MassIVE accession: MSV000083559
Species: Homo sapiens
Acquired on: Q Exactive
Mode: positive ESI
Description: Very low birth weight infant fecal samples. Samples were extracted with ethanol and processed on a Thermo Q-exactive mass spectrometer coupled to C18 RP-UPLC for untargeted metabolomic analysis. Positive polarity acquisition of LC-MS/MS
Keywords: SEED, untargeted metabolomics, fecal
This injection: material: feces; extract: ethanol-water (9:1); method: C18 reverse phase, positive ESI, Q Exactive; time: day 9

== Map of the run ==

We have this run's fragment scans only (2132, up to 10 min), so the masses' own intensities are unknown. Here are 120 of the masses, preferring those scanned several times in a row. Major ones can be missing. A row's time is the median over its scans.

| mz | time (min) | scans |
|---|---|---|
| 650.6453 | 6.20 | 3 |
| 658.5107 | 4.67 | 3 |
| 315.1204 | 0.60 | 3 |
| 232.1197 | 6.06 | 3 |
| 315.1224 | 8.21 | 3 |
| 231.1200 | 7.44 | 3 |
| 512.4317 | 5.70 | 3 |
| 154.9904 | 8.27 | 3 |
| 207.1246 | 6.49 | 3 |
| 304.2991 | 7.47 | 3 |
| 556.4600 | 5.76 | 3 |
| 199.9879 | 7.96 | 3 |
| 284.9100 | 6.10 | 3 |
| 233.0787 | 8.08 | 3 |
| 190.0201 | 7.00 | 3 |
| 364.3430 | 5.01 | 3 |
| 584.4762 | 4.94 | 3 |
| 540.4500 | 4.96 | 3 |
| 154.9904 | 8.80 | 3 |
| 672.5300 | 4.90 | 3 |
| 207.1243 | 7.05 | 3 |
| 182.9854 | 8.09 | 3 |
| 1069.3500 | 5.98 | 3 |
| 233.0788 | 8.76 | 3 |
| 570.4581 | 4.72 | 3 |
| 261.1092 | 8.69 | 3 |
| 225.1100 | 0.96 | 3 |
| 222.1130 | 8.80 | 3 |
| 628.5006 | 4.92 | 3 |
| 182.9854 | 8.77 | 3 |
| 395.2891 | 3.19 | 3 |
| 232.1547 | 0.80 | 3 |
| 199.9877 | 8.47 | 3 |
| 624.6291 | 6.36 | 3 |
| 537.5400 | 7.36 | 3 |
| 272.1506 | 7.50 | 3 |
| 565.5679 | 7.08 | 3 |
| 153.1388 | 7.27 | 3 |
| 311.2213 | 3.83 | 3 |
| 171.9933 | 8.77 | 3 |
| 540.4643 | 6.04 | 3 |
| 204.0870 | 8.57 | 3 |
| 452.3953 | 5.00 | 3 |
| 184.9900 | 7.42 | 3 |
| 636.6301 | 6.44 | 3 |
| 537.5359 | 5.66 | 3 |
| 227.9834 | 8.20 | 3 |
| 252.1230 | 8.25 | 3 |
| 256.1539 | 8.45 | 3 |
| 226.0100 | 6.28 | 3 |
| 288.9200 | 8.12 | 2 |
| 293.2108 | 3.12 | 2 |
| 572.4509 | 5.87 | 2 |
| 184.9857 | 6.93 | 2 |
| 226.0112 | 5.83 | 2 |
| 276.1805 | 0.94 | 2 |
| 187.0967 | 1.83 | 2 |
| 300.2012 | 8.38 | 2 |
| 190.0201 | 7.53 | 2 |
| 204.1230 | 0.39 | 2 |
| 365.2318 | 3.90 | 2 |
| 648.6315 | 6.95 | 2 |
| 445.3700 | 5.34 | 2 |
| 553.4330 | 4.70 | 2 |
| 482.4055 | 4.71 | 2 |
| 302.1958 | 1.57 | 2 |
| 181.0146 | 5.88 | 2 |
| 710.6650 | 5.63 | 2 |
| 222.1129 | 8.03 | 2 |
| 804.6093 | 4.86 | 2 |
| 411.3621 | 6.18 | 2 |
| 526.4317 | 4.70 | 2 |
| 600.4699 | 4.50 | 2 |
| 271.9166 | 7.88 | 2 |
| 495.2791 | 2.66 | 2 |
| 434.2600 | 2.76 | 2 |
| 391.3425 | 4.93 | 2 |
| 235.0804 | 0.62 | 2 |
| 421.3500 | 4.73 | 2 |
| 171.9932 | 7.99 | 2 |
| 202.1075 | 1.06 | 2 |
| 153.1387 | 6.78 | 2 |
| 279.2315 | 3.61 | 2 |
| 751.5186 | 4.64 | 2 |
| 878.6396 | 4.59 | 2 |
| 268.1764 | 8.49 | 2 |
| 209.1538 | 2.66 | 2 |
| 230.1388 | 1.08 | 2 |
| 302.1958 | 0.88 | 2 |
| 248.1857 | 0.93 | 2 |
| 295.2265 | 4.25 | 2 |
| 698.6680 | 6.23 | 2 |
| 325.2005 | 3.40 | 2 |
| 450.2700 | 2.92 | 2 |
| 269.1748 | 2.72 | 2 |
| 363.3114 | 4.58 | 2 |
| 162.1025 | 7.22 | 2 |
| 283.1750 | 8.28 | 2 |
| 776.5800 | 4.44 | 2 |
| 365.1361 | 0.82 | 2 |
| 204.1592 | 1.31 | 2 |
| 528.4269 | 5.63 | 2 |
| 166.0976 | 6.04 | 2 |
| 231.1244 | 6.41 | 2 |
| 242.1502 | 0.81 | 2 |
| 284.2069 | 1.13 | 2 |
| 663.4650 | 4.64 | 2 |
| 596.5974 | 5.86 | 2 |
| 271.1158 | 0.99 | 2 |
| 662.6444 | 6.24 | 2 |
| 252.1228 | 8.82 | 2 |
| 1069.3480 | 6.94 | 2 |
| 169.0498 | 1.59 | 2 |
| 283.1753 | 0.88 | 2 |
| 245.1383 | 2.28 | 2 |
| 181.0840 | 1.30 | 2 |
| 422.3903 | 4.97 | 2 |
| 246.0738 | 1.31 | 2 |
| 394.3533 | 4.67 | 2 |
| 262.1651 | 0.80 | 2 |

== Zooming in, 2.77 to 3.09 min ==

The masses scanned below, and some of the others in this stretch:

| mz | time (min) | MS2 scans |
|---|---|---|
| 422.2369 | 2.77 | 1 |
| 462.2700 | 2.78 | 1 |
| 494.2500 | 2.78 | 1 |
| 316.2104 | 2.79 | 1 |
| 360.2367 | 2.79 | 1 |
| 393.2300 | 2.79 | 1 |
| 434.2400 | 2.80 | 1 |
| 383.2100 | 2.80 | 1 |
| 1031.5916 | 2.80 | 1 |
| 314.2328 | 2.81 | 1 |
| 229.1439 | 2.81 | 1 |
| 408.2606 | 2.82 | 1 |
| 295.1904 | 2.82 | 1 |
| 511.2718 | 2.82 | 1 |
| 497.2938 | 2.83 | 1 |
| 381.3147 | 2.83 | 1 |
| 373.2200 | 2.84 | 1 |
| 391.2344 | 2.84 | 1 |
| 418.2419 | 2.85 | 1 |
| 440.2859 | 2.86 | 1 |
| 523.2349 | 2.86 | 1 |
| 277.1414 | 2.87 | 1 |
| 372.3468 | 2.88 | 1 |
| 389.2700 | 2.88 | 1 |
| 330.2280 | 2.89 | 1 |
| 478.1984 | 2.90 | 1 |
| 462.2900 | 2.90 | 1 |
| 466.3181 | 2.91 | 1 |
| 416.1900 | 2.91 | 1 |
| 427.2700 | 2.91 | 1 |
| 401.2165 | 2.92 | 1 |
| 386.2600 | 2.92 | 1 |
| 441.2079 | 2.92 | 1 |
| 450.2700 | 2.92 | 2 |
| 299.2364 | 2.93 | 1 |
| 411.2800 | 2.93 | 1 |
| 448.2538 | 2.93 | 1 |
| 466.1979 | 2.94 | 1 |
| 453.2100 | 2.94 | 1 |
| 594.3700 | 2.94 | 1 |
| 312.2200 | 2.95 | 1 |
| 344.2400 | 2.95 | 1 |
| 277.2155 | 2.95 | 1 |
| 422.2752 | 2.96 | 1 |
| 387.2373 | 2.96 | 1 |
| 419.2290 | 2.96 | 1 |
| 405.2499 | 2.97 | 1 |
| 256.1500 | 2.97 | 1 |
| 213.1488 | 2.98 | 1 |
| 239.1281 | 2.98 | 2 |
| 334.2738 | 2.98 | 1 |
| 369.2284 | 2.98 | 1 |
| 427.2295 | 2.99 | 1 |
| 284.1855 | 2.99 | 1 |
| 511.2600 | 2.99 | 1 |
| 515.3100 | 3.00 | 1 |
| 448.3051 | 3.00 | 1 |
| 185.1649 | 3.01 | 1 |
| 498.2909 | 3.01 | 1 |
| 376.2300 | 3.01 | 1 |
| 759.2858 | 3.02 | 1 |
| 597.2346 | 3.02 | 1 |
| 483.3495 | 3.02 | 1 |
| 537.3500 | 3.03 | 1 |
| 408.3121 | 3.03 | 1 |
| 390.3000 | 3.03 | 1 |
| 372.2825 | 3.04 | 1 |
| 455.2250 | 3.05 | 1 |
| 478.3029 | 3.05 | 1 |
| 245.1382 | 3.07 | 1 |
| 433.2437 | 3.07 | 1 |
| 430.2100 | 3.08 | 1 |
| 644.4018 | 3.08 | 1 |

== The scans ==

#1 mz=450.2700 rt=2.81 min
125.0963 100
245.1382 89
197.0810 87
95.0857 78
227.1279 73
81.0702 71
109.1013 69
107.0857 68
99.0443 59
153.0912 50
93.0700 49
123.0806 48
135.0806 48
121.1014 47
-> Ion formula C21H40NO9+; adduct and structure open. Another ion of the same compound would help confirm this.
Peak formulas, by exact mass:
  245.1382 C12H21O5+
  227.1279 C12H19O4+
  197.0810 C10H13O4+
  153.0912 C9H13O2+
  135.0806 C9H11O+
  125.0963 C8H13O+
  123.0806 C8H11O+
  121.1014 C9H13+
  109.1013 C8H13+
  107.0857 C8H11+
  99.0443 C5H7O2+
  95.0857 C7H11+
  93.0700 C7H9+
  81.0702 C6H9+

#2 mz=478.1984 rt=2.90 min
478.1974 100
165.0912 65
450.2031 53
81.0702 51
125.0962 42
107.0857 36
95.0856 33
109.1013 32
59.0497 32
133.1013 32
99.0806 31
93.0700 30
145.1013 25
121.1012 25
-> Tentative formulas, best first: C24H33NO7P+, score 0.25. Neutral losses: CO to 450.2031. By mass alone: 145.1013 C11H13+, 133.1013 C10H13+, 121.1012 C9H13+, 109.1013 C8H13+, 107.0857 C8H11+, 95.0856 C7H11+, 93.0700 C7H9+, 81.0702 C6H9+, 59.0497 C3H7O+.

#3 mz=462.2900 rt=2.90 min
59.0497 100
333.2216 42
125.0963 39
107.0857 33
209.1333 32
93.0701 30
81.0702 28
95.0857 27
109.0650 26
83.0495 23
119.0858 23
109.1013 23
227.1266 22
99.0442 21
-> By mass alone: 119.0858 C9H11+, 109.1013 C8H13+, 107.0857 C8H11+, 95.0857 C7H11+, 93.0701 C7H9+, 81.0702 C6H9+, 59.0497 C3H7O+.

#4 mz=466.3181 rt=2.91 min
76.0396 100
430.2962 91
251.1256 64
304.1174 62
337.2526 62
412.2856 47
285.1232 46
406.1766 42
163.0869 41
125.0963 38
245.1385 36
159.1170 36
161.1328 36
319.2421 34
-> [M+H]+ of C26H43NO6; probably glycocholic acid, CC(CCC(=O)NCC(=O)O)C1CCC2C3C(O)CC4CC(O)CCC4(C)C3CC(O)C12C or a near isomer. A better scan would help confirm this.
Peak formulas, by exact mass:
  430.2962 C26H40NO4+
  412.2856 C26H38NO3+
  337.2526 C24H33O+
  319.2421 C24H31+
  245.1385 C12H21O5+
  161.1328 C12H17+
  159.1170 C12H15+
  125.0963 C8H13O+
  76.0396 C2H6NO2+
Chance of each structure for C26H43NO6 [M+H]+:
  glycocholic acid, CC(CCC(=O)NCC(=O)O)C1CCC2C3C(O)CC4CC(O)CCC4(C)C3CC(O)C12C, p=0.37
  CC(CCC(=O)NCC(=O)O)C1CCC2C3(O)CCC4CC(O)CCC4(C)C3CC(O)C12C, p=0.06
  CC(CCC(=O)NCC(=O)O)C1CCC2C3CC(O)C4C(O)CCCC4(C)C3CC(O)C12C, p=0.03
  other, p=0.54

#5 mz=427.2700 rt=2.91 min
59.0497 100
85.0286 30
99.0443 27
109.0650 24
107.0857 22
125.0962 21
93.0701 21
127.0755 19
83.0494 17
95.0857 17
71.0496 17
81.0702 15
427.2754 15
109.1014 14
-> Best ion formula, uncertain: C23H39O7+. A better scan would help confirm this.
Peak formulas, by exact mass:
  127.0755 C7H11O2+
  125.0962 C8H13O+
  109.1014 C8H13+
  109.0650 C7H9O+
  107.0857 C8H11+
  99.0443 C5H7O2+
  95.0857 C7H11+
  93.0701 C7H9+
  85.0286 C4H5O2+
  83.0494 C5H7O+
  81.0702 C6H9+
  71.0496 C4H7O+
  59.0497 C3H7O+

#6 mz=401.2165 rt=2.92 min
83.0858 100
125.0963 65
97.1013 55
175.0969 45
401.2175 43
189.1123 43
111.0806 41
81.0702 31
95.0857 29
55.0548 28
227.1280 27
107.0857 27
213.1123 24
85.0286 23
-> Best ion formula, uncertain: C20H33O8+.
Peak formulas, by exact mass:
  401.2175 C20H33O8+ precursor
  227.1280 C12H19O4+
  213.1123 C11H17O4+
  189.1123 C9H17O4+
  175.0969 C8H15O4+
  125.0963 C8H13O+
  111.0806 C7H11O+
  107.0857 C8H11+
  97.1013 C7H13+
  95.0857 C7H11+
  85.0286 C4H5O2+
  83.0858 C6H11+
  81.0702 C6H9+
  55.0548 C4H7+

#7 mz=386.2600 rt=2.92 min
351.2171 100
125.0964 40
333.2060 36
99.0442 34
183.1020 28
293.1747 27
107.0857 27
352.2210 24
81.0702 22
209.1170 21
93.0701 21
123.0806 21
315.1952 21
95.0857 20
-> By mass alone: 107.0857 C8H11+, 95.0857 C7H11+, 93.0701 C7H9+, 81.0702 C6H9+.

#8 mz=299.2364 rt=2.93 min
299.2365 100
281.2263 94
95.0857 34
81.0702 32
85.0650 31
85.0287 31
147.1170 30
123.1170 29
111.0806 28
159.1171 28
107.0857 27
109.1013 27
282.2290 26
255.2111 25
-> Tentatively 5beta-pregnan-3,20-dione, CC(=O)C1CCC2C3CCC4CC(=O)CCC4(C)C3CCC12C (C21H32O2, [M+H-H2O]+).
Peak formulas, by exact mass:
  299.2365 C21H31O+ precursor
  281.2263 C21H29+
  255.2111 C19H27+
  159.1171 C12H15+
  147.1170 C11H15+
  123.1170 C9H15+
  111.0806 C7H11O+
  109.1013 C8H13+
  107.0857 C8H11+
  95.0857 C7H11+
  85.0650 C5H9O+
  81.0702 C6H9+
Chance of each structure:
  5beta-pregnan-3,20-dione, CC(=O)C1CCC2C3CCC4CC(=O)CCC4(C)C3CCC12C as [M+H-H2O]+, p=0.58
  C=C1CCCCC1=CC=C1CCCC2(C)C(C(C)=O)CCC12 as [M+H]+, p=0.10
  CC(=O)C1CC=C2C3CC=C4CCCCC4(C)C3CCC21C as [M+H]+, p=0.04
  other, p=0.28

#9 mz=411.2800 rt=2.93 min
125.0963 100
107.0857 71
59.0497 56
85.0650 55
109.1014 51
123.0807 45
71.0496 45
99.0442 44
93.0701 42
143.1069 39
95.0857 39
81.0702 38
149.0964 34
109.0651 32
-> By mass alone: 109.1014 C8H13+, 107.0857 C8H11+, 95.0857 C7H11+, 93.0701 C7H9+, 81.0702 C6H9+, 71.0496 C4H7O+, 59.0497 C3H7O+.

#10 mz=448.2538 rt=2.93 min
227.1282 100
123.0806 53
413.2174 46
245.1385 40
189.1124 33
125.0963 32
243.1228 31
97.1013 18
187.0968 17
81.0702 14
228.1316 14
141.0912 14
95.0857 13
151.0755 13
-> Best ion formula, uncertain: C21H38NO9+.
Peak formulas, by exact mass:
  413.2174 C21H33O8+
  245.1385 C12H21O5+
  243.1228 C12H19O5+
  227.1282 C12H19O4+
  189.1124 C9H17O4+
  187.0968 C9H15O4+
  151.0755 C9H11O2+
  141.0912 C8H13O2+
  125.0963 C8H13O+
  123.0806 C8H11O+
  97.1013 C7H13+
  95.0857 C7H11+
  81.0702 C6H9+

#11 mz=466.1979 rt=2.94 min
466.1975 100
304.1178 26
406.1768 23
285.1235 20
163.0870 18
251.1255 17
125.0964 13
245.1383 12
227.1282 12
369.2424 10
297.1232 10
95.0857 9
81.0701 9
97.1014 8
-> Likely formula C25H27N3O6 ([M+H]+, ion C25H28N3O6+). A better scan would help confirm this.
Peak formulas, by exact mass:
  466.1975 C25H28N3O6+ precursor
  406.1768 C23H24N3O4+
  304.1178 C16H18NO5+
  297.1232 C17H17N2O3+
  285.1235 C16H17N2O3+
  251.1255 C9H19N2O6+
  245.1383 C12H21O5+
  227.1282 C12H19O4+
  163.0870 C9H11N2O+
  125.0964 C8H13O+
  97.1014 C7H13+
  95.0857 C7H11+
  81.0701 C6H9+
Chance of each structure for C25H27N3O6 [M+H]+:
  Uroerythrin, C=CC1=C(C)C(=O)N=C1C=c1[nH]c(=Cc2[nH]c(O)c(C)c2CCC(=O)O)c(CCC(=O)O)c1C, p=0.24
  C=CC1=C(C)C(=Cc2[nH]c(C=C3NC(=O)C(C)=C3CCC(=O)O)c(CCC(=O)O)c2C)NC1=O, p=0.20
  other, p=0.56

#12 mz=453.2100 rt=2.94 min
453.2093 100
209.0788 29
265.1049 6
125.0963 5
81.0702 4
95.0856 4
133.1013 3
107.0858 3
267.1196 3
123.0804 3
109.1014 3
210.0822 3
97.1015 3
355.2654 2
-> Likely formula C21H34O9 ([M+Na]+, ion C21H34NaO9+).
Peak formulas, by exact mass:
  453.2093 C21H34NaO9+ precursor
  267.1196 C12H20NaO5+
  265.1049 C12H18NaO5+
  209.0788 C9H14NaO4+
  133.1013 C10H13+
  125.0963 C8H13O+
  123.0804 C8H11O+
  109.1014 C8H13+
  107.0858 C8H11+
  97.1015 C7H13+
  95.0856 C7H11+
  81.0702 C6H9+

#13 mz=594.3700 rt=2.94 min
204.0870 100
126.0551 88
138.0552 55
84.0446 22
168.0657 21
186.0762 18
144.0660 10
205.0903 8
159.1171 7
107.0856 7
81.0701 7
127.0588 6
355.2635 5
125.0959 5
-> By mass alone: 159.1171 C12H15+, 144.0660 C6H10NO3+, 107.0856 C8H11+, 84.0446 C4H6NO+, 81.0701 C6H9+.

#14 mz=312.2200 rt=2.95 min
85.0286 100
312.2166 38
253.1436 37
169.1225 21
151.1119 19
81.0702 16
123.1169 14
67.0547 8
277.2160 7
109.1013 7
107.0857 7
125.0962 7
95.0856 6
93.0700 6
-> Best ion formula, uncertain: C17H30NO4+.
Peak formulas, by exact mass:
  312.2166 C17H30NO4+ precursor
  253.1436 C14H21O4+
  169.1225 C10H17O2+
  151.1119 C10H15O+
  125.0962 C8H13O+
  123.1169 C9H15+
  109.1013 C8H13+
  107.0857 C8H11+
  95.0856 C7H11+
  93.0700 C7H9+
  85.0286 C4H5O2+
  81.0702 C6H9+
  67.0547 C5H7+

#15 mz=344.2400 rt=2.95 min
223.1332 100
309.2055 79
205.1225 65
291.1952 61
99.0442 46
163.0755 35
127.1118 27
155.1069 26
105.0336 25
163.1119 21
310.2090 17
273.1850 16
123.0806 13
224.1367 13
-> No confident match or formula.

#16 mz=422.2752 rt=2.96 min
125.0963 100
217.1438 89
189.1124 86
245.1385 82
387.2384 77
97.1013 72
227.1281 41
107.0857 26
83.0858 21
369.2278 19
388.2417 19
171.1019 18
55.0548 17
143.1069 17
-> Best ion formula, uncertain: C20H40NO8+.
Peak formulas, by exact mass:
  387.2384 C20H35O7+
  369.2278 C20H33O6+
  245.1385 C12H21O5+
  227.1281 C12H19O4+
  217.1438 C11H21O4+
  189.1124 C9H17O4+
  171.1019 C9H15O3+
  143.1069 C8H15O2+
  125.0963 C8H13O+
  107.0857 C8H11+
  97.1013 C7H13+
  83.0858 C6H11+
  55.0548 C4H7+

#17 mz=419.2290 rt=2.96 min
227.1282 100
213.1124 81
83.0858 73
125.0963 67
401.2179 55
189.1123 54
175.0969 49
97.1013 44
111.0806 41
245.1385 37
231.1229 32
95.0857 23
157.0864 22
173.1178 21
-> Best ion formula, uncertain: C20H35O9+.
Peak formulas, by exact mass:
  401.2179 C20H33O8+
  245.1385 C12H21O5+
  231.1229 C11H19O5+
  227.1282 C12H19O4+
  213.1124 C11H17O4+
  189.1123 C9H17O4+
  175.0969 C8H15O4+
  173.1178 C9H17O3+
  157.0864 C8H13O3+
  125.0963 C8H13O+
  111.0806 C7H11O+
  97.1013 C7H13+
  95.0857 C7H11+
  83.0858 C6H11+

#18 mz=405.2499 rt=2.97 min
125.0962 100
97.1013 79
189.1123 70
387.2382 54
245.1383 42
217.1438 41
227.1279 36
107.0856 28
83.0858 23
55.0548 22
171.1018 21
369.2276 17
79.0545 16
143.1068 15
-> Best ion formula, uncertain: C20H37O8+.
Peak formulas, by exact mass:
  387.2382 C20H35O7+
  369.2276 C20H33O6+
  245.1383 C12H21O5+
  227.1279 C12H19O4+
  217.1438 C11H21O4+
  189.1123 C9H17O4+
  171.1018 C9H15O3+
  143.1068 C8H15O2+
  125.0962 C8H13O+
  107.0856 C8H11+
  97.1013 C7H13+
  83.0858 C6H11+
  79.0545 C6H7+
  55.0548 C4H7+

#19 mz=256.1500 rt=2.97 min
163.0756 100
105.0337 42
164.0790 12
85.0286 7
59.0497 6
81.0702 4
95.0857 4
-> By mass alone: 59.0497 C3H7O+.

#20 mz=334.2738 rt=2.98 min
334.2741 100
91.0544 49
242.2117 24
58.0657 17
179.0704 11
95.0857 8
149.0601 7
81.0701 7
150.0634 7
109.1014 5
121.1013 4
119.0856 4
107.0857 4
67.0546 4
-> Likely formula C21H36NO2 ([M]+, ion C21H36NO2+).
Peak formulas, by exact mass:
  334.2741 C21H36NO2+ precursor
  242.2117 C14H28NO2+
  149.0601 C9H9O2+
  121.1013 C9H13+
  119.0856 C9H11+
  109.1014 C8H13+
  107.0857 C8H11+
  95.0857 C7H11+
  91.0544 C7H7+
  81.0701 C6H9+
  67.0546 C5H7+
  58.0657 C3H8N+
Chance of each structure for C21H36NO2 [M]+:
  C[N+](C)(CCCCCCCCCCCC(=O)O)Cc1ccccc1 (in silico), p=0.21
  other, p=0.79

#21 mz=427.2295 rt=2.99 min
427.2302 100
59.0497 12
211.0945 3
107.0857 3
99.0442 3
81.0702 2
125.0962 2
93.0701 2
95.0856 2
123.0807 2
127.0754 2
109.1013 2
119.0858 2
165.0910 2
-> Likely formula C20H36O8 ([M+Na]+, ion C20H36NaO8+).
Peak formulas, by exact mass:
  427.2302 C20H36NaO8+ precursor
  211.0945 C9H16NaO4+
  165.0910 C10H13O2+
  127.0754 C7H11O2+
  125.0962 C8H13O+
  123.0807 C8H11O+
  119.0858 C9H11+
  109.1013 C8H13+
  107.0857 C8H11+
  99.0442 C5H7O2+
  95.0856 C7H11+
  93.0701 C7H9+
  81.0702 C6H9+
  59.0497 C3H7O+

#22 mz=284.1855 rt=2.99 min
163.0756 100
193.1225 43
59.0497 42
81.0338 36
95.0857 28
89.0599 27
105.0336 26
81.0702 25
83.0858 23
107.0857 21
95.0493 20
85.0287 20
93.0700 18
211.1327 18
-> Likely formula C15H22O4 ([M+NH4]+, ion C15H26NO4+).
Peak formulas, by exact mass:
  211.1327 C12H19O3+
  193.1225 C12H17O2+
  107.0857 C8H11+
  105.0336 C7H5O+
  95.0857 C7H11+
  95.0493 C6H7O+
  93.0700 C7H9+
  85.0287 C4H5O2+
  83.0858 C6H11+
  81.0702 C6H9+
  81.0338 C5H5O+
  59.0497 C3H7O+

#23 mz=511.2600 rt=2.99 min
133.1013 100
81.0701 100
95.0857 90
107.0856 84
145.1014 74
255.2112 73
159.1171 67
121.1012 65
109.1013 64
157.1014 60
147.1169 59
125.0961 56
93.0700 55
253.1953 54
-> Tentative formulas, best first: C32H35N2O4+, score 0.14; C30H40O5P+, score 0.08. By mass alone: 159.1171 C12H15+, 157.1014 C12H13+, 147.1169 C11H15+, 145.1014 C11H13+, 133.1013 C10H13+, 121.1012 C9H13+, 109.1013 C8H13+, 107.0856 C8H11+, 95.0857 C7H11+, 93.0700 C7H9+, 81.0701 C6H9+.

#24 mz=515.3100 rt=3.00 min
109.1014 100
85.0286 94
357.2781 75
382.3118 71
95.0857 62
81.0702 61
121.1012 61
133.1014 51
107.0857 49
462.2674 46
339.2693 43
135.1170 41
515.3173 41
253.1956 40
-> By mass alone: 135.1170 C10H15+, 133.1014 C10H13+, 121.1012 C9H13+, 109.1014 C8H13+, 107.0857 C8H11+, 95.0857 C7H11+, 85.0286 C4H5O2+, 81.0702 C6H9+.

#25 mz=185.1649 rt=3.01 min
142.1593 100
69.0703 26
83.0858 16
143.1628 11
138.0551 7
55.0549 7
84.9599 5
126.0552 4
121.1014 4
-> Best ion formula, uncertain: C10H21N2O+.
Peak formulas, by exact mass:
  142.1593 C9H20N+
  121.1014 C9H13+
  83.0858 C6H11+
  69.0703 C5H9+
  55.0549 C4H7+

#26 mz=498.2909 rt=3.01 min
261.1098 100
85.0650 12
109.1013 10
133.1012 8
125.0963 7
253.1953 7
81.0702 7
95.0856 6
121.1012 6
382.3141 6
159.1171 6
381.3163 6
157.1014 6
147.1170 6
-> Ion formula C26H44NO6S+; adduct and structure open. A better scan would help confirm this.

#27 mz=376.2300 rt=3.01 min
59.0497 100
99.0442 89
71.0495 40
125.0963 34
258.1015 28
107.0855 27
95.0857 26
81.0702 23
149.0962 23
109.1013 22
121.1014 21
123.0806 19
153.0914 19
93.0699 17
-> Tentative formulas, best first: C16H35NNaO7+, score 0.57; C22H34NO2S+, score 0.43. If right, neutral C16H35NO7, [M+Na]+. Under C16H35NNaO7+: peaks explained: 153.0914 C9H13O2+, 149.0962 C10H13O+, 125.0963 C8H13O+, 123.0806 C8H11O+, 121.1014 C9H13+, 109.1013 C8H13+, 107.0855 C8H11+, 99.0442 C5H7O2+, 95.0857 C7H11+, 93.0699 C7H9+, 81.0702 C6H9+, 71.0495 C4H7O+, 59.0497 C3H7O+.

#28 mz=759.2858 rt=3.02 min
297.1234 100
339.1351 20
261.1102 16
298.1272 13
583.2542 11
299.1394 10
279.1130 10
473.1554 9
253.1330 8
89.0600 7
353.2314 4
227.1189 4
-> Likely formula C39H42N4O12 ([M+H]+, ion C39H43N4O12+).
Peak formulas, by exact mass:
  473.1554 C23H25N2O9+
  339.1351 C19H19N2O4+
  299.1394 C17H19N2O3+
  297.1234 C17H17N2O3+
  279.1130 C17H15N2O2+
  261.1102 C10H17N2O6+
  253.1330 C16H17N2O+
  227.1189 C14H15N2O+
  89.0600 C4H9O2+

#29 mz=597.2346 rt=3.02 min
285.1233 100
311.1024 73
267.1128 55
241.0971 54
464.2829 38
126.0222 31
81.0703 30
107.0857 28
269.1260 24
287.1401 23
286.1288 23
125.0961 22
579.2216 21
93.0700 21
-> By mass alone: 107.0857 C8H11+, 93.0700 C7H9+, 81.0703 C6H9+.

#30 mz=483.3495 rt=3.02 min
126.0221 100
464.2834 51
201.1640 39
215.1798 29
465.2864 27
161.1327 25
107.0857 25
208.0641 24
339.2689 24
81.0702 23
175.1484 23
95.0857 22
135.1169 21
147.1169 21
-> Best ion formula, uncertain: C24H51O9+. A better scan would help confirm this.
Peak formulas, by exact mass:
  215.1798 C16H23+
  201.1640 C15H21+
  175.1484 C13H19+
  161.1327 C12H17+
  147.1169 C11H15+
  135.1169 C10H15+
  107.0857 C8H11+
  95.0857 C7H11+
  81.0702 C6H9+

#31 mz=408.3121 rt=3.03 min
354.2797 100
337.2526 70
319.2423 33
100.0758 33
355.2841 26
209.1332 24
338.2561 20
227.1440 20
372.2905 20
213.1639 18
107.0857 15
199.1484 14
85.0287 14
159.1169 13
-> Tentatively CC(CCC(N)=O)C1CCC2C3C(O)CC4CC(O)CCC4(C)C3CC(O)C12C or a related isomer (C24H41NO4, [M+H]+).
Peak formulas, by exact mass:
  372.2905 C24H38NO2+
  354.2797 C24H36NO+
  337.2526 C24H33O+
  319.2423 C24H31+
  213.1639 C16H21+
  209.1332 C16H17+
  199.1484 C15H19+
  159.1169 C12H15+
  107.0857 C8H11+
  100.0758 C5H10NO+
  85.0287 C4H5O2+
Chance of each structure for C24H41NO4 [M+H]+:
  CC(CCC(N)=O)C1CCC2C3C(O)CC4CC(O)CCC4(C)C3CC(O)C12C, p=0.32
  other, p=0.68

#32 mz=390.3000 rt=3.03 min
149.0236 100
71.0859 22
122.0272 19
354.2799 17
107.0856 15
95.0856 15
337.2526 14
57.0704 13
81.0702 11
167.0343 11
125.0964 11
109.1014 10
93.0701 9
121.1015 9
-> Best ion formula, uncertain: C24H40NO3+.
Peak formulas, by exact mass:
  354.2799 C24H36NO+
  337.2526 C24H33O+
  149.0236 C8H5O3+
  125.0964 C8H13O+
  121.1015 C9H13+
  109.1014 C8H13+
  107.0856 C8H11+
  95.0856 C7H11+
  93.0701 C7H9+
  81.0702 C6H9+
  71.0859 C5H11+
  57.0704 C4H9+

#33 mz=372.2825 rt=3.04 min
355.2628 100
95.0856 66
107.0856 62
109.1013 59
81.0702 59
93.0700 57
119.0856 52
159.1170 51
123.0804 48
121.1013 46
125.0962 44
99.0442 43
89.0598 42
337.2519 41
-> By mass alone: 159.1170 C12H15+, 121.1013 C9H13+, 119.0856 C9H11+, 109.1013 C8H13+, 107.0856 C8H11+, 95.0856 C7H11+, 93.0700 C7H9+, 89.0598 C4H9O2+, 81.0702 C6H9+.

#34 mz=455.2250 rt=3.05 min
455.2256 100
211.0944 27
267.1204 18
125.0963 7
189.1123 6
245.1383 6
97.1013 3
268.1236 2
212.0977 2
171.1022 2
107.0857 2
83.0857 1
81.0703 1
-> Best ion formula, uncertain: C21H36NaO9+.
Peak formulas, by exact mass:
  455.2256 C21H36NaO9+ precursor
  267.1204 C12H20NaO5+
  245.1383 C12H21O5+
  211.0944 C9H16NaO4+
  189.1123 C9H17O4+
  171.1022 C9H15O3+
  125.0963 C8H13O+
  107.0857 C8H11+
  97.1013 C7H13+
  83.0857 C6H11+
  81.0703 C6H9+

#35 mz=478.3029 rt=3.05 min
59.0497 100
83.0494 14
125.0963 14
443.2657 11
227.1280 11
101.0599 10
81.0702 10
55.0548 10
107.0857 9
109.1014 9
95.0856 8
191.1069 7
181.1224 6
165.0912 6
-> Likely formula C23H40O9 ([M+NH4]+, ion C23H44NO9+).
Peak formulas, by exact mass:
  443.2657 C23H39O8+
  227.1280 C12H19O4+
  191.1069 C12H15O2+
  181.1224 C11H17O2+
  165.0912 C10H13O2+
  125.0963 C8H13O+
  109.1014 C8H13+
  107.0857 C8H11+
  101.0599 C5H9O2+
  95.0856 C7H11+
  83.0494 C5H7O+
  81.0702 C6H9+
  59.0497 C3H7O+
  55.0548 C4H7+

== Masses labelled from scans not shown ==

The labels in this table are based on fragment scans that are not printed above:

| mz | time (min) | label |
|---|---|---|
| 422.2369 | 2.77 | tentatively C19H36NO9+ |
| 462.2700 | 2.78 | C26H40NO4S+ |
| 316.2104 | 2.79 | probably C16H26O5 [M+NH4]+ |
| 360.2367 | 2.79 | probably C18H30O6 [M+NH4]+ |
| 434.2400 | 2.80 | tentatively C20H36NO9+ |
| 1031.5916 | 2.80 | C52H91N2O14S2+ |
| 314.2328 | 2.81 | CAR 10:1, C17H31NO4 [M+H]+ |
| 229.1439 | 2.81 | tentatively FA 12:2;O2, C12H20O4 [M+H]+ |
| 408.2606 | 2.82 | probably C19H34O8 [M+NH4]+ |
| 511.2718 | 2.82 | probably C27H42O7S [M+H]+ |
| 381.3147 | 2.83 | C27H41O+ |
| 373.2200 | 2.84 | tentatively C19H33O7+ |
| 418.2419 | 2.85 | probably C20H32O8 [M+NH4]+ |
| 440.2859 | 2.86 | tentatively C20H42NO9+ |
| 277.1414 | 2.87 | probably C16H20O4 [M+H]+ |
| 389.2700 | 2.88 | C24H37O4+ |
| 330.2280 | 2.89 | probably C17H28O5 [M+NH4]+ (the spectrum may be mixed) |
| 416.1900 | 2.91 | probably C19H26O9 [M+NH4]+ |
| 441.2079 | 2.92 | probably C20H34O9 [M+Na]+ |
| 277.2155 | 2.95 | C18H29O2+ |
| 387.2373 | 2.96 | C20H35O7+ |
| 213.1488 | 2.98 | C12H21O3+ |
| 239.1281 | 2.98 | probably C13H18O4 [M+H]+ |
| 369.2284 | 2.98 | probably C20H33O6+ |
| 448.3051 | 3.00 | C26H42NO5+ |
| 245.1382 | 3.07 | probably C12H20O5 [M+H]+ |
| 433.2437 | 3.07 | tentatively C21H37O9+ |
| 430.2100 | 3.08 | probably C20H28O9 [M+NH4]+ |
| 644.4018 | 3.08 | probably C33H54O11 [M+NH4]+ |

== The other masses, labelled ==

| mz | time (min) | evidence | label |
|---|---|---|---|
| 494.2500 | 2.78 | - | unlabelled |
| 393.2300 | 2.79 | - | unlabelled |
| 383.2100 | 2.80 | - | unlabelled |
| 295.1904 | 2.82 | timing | probably [M+H-H2O]+ of the molecule that gives 330.2280 (C17H28O5) |
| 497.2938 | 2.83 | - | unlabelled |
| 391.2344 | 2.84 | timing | probably [M+H]+ of the molecule that gives 408.2606 (C19H34O8) |
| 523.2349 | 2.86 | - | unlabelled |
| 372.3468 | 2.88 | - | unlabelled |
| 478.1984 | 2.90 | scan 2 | unlabelled |
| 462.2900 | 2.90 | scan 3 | unlabelled |
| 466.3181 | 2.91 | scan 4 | likely glycocholic acid or an isomer, C26H43NO6 [M+H]+ |
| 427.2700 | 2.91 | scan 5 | tentatively C23H39O7+ |
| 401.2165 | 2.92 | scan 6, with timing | probably [M+H]+ of the molecule that gives 418.2419 (C20H32O8) |
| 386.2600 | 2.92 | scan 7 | unlabelled |
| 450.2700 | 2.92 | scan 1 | probably C21H40NO9+ |
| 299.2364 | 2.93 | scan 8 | tentatively 5beta-pregnan-3,20-dione, C21H32O2 [M+H-H2O]+ |
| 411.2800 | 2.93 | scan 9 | unlabelled |
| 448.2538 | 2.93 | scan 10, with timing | probably [M+NH4]+ of the molecule that gives 453.2100 (C21H34O9) |
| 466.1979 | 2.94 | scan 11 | probably C25H27N3O6 [M+H]+ |
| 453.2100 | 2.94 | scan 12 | probably C21H34O9 [M+Na]+ |
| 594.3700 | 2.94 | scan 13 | unlabelled |
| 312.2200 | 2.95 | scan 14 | tentatively C17H30NO4+ |
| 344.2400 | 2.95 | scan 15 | unlabelled |
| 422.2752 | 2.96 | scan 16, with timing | probably [M+NH4]+ of the molecule that gives 427.2295 (C20H36O8) |
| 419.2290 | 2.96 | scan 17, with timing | probably [M+H]+ of the molecule that gives 441.2079 (C20H34O9) |
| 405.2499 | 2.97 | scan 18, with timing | probably [M+H]+ of the molecule that gives 427.2295 (C20H36O8) |
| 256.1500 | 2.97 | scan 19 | unlabelled |
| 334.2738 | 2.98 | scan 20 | probably C21H36NO2 [M]+ |
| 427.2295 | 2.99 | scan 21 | probably C20H36O8 [M+Na]+ |
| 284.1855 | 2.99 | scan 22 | probably C15H22O4 [M+NH4]+ |
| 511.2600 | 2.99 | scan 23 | unlabelled |
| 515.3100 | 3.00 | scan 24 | unlabelled |
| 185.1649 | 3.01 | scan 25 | tentatively C10H21N2O+ |
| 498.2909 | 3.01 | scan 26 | probably C26H44NO6S+ |
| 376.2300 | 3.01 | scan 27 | unlabelled |
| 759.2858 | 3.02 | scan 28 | probably C39H42N4O12 [M+H]+ |
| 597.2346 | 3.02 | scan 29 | unlabelled |
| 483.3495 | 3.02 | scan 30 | tentatively C24H51O9+ |
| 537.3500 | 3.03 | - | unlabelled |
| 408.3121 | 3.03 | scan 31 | tentatively CC(CCC(N)=O)C1CCC2C3C(O)CC4CC(O)CCC4(C)C3CC(O)C12C or an isomer, C24H41NO4 [M+H]+ |
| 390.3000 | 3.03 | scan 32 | tentatively C24H40NO3+ |
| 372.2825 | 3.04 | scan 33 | unlabelled |
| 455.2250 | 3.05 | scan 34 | tentatively C21H36NaO9+ |
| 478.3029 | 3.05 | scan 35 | probably C23H40O9 [M+NH4]+ |

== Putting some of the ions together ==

- At 2.82 min, 2 masses probably come from one molecule, C19H34O8: 408.2606 [M+NH4]+ and 391.2344 [M+H]+.
- At 2.85 min, 2 masses probably come from one molecule, C20H32O8: 418.2419 [M+NH4]+ and 401.2165 [M+H]+.
- At 2.89 min, 2 masses probably come from one molecule, C17H28O5: 330.2280 [M+NH4]+ and 295.1904 [M+H-H2O]+.
- At 2.92 min, 2 masses probably come from one molecule, C20H34O9: 441.2079 [M+Na]+ and 419.2290 [M+H]+.
- At 2.94 min, 2 masses probably come from one molecule, C21H34O9: 453.2100 [M+Na]+ and 448.2538 [M+NH4]+.
- At 2.99 min, 3 masses probably come from one molecule, C20H36O8: 427.2295 [M+Na]+, 405.2499 [M+H]+ and 422.2752 [M+NH4]+.